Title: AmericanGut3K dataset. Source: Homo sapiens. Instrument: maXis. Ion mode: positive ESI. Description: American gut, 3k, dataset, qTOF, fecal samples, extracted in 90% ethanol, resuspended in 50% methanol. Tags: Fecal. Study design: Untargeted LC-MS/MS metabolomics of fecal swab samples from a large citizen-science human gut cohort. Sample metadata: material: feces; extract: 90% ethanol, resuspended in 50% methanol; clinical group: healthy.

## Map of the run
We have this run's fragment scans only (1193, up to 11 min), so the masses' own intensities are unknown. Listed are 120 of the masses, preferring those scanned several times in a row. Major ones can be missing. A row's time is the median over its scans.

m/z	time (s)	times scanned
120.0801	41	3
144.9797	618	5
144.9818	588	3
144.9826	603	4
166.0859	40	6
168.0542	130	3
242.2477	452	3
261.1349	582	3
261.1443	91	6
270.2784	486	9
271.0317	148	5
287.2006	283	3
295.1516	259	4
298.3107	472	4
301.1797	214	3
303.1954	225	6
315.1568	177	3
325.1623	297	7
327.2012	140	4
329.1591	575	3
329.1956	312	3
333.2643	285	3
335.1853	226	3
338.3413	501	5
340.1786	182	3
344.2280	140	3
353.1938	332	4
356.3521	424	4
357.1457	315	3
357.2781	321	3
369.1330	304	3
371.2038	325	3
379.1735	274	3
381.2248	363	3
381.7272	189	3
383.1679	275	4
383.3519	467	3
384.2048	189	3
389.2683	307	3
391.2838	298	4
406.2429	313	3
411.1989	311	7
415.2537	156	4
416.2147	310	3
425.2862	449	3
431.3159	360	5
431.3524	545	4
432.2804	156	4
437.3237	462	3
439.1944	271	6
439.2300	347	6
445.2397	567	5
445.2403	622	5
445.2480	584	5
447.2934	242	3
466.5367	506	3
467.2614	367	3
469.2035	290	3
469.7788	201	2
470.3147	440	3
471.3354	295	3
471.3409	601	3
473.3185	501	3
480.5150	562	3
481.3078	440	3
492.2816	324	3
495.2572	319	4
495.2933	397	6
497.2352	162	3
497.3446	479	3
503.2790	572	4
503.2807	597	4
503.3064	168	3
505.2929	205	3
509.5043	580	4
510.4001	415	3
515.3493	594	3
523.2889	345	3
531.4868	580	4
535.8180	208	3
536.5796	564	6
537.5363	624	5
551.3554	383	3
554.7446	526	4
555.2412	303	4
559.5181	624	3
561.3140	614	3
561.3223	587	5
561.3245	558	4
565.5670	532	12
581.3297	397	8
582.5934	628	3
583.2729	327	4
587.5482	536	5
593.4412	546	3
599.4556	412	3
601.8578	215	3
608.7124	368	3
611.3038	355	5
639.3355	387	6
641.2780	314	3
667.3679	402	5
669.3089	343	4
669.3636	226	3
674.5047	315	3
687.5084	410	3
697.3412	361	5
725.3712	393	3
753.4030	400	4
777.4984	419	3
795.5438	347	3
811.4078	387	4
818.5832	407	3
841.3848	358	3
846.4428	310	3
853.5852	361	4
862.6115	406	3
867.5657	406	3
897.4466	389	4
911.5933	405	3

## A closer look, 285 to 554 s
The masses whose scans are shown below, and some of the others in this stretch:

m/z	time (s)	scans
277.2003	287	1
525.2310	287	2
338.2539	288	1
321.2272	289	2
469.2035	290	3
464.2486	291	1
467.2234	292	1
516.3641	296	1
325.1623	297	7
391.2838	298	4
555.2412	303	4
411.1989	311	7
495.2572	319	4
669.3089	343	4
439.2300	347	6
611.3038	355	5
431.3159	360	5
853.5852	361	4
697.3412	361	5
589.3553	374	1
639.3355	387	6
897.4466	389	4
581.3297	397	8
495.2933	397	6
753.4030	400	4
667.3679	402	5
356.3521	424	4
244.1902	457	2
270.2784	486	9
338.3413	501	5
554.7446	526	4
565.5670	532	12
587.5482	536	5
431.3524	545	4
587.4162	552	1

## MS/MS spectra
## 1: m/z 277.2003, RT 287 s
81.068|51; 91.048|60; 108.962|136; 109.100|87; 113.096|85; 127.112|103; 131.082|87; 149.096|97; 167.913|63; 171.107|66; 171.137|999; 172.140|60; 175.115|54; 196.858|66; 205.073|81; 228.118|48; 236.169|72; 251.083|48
C14H29O5+; most likely C14H28O5 as [M+H]+. No structure assigned.
Assigned peaks:
  171.137: C10H19O2+
  149.096: C10H13O+
  127.112: C8H15O+
  113.096: C7H13O+
  109.100: C8H13+

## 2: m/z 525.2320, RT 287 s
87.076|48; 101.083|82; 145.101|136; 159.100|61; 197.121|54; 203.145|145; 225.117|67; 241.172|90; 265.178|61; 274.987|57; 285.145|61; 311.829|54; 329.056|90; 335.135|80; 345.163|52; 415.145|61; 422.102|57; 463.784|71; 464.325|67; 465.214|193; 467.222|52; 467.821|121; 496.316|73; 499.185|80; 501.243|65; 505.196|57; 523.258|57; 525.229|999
Tentative composition C24H38NaO11+. This scan alone may not settle the call.

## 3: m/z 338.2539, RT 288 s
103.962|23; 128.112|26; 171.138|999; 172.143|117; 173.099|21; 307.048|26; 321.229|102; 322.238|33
The ion is C16H36NO6+. Another ion of the same compound would help confirm this.
Assigned peaks:
  171.138: C10H19O2+

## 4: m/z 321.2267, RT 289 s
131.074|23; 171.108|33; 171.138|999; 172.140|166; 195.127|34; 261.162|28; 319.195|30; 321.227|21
[M+H]+ of C16H32O6, probably 2-[2-[2-(2-hydroxyethoxy)ethoxy]ethoxy]ethyl octanoate, CCCCCCCC(=O)OCCOCCOCCOCCO. Likely class: Fatty Acyls. This scan alone may not settle the call.
Chance of each structure for C16H32O6 [M+H]+:
  2-[2-[2-(2-hydroxyethoxy)ethoxy]ethoxy]ethyl octanoate, CCCCCCCC(=O)OCCOCCOCCOCCO, p=74%
  other, p=26%
Assigned peaks:
  321.227: C16H33O6+ precursor
  171.138: C10H19O2+ from *CCOC(=O)CCCCCCC

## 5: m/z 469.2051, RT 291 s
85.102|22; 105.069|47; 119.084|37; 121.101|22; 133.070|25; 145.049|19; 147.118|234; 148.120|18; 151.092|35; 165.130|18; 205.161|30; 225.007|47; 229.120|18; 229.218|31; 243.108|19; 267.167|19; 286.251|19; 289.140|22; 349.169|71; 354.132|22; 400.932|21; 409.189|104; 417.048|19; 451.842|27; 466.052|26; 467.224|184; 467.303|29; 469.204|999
Tentative composition C21H34NaO10+. This scan alone may not settle the call.

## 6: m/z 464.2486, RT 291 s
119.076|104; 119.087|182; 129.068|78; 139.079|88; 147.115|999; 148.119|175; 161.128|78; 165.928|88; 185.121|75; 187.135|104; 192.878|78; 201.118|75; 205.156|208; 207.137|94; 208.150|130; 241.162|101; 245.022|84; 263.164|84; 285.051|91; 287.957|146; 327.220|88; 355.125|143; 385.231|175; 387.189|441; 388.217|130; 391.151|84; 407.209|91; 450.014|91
Tentative composition C21H38NO10+. This scan alone may not settle the call.

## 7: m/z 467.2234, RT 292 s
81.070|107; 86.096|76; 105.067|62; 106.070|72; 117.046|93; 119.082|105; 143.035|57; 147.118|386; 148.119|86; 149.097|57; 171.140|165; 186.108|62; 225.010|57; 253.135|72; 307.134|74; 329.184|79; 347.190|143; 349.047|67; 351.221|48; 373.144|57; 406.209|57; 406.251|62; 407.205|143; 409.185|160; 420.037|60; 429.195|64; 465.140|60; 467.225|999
Low-mass fragments fit 86.096 C5H12N+, 81.070 C6H9+. Possible markers: 86.096 (leucine or isoleucine immonium).

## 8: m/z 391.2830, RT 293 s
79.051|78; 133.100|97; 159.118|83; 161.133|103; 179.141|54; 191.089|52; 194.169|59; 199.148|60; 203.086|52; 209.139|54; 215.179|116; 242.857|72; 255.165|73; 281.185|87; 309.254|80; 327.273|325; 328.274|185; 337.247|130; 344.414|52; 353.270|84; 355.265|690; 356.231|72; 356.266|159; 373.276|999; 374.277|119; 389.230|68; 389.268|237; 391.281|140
The ion is C24H39O4+. This scan alone may not settle the call.

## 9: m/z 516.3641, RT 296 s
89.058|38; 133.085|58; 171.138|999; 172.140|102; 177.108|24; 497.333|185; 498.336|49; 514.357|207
Candidate ion formulas, none certain: C26H50N3O7+ 0.11.

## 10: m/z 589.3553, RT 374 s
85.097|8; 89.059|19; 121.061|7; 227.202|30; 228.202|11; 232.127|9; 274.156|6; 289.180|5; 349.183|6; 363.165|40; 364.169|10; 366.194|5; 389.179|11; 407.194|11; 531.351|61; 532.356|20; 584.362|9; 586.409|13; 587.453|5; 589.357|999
[M+Na]+ of C28H54O11; a weak lead is CCCCCCCCCCCC(=O)OCCOCCOCCOCCOCCOCCOCCOCC(=O)O or something close to it. This scan alone may not settle the call.
Assigned peaks:
  589.357: C28H54NaO11+ precursor
  389.179: C16H30NaO9+
  363.165: C16H27O9+
  289.180: C18H25O3+
  89.059: C4H9O2+

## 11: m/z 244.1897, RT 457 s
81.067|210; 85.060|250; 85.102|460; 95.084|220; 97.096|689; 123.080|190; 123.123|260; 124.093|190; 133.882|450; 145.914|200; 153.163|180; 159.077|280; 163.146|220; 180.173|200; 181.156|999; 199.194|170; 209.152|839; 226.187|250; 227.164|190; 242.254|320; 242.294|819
Tentative composition C13H26NO3+.

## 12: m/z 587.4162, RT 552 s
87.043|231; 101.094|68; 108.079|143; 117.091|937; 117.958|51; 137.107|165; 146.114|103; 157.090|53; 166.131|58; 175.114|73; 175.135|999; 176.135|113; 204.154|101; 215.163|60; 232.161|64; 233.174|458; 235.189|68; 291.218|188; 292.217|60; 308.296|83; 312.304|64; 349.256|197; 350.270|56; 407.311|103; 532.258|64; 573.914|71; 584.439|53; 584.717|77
Low-mass fragments fit 137.107 C8H13N2+, 87.043 C4H7O2+.

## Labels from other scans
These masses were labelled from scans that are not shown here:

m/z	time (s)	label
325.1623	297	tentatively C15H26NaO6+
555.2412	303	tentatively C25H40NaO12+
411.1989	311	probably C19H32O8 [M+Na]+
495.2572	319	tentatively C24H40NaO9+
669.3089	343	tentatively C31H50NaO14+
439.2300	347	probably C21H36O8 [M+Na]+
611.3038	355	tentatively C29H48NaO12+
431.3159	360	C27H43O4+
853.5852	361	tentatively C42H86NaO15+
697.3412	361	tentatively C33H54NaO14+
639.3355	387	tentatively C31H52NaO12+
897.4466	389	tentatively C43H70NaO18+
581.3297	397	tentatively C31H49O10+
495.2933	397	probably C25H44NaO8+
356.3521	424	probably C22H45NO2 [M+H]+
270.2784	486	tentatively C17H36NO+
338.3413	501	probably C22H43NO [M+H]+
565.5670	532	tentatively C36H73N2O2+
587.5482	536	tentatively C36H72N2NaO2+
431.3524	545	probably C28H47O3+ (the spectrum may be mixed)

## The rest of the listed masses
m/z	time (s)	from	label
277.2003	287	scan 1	probably C14H28O5 [M+H]+
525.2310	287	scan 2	tentatively C24H38NaO11+
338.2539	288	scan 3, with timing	probably [M+NH4]+ of the molecule that gives 321.2272 (C16H32O6), usually a lab contaminant
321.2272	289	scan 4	likely 2-[2-[2-(2-hydroxyethoxy)ethoxy]ethoxy]ethyl octanoate, C16H32O6 [M+H]+, usually a lab contaminant
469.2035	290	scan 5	tentatively C21H34NaO10+
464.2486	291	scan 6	tentatively C21H38NO10+
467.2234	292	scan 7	unknown
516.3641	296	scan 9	unknown
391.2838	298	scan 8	probably C24H39O4+
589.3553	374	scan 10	tentatively CCCCCCCCCCCC(=O)OCCOCCOCCOCCOCCOCCOCCOCC(=O)O or an isomer, C28H54O11 [M+Na]+, usually a lab contaminant
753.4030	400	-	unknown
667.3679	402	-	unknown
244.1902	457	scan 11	tentatively C13H26NO3+
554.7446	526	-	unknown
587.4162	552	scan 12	unknown

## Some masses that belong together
- At 289 s, 2 masses probably come from one molecule, likely 2-[2-[2-(2-hydroxyethoxy)ethoxy]ethoxy]ethyl octanoate (C16H32O6), usually a lab contaminant: 321.2272 [M+H]+ and 338.2539 [M+NH4]+.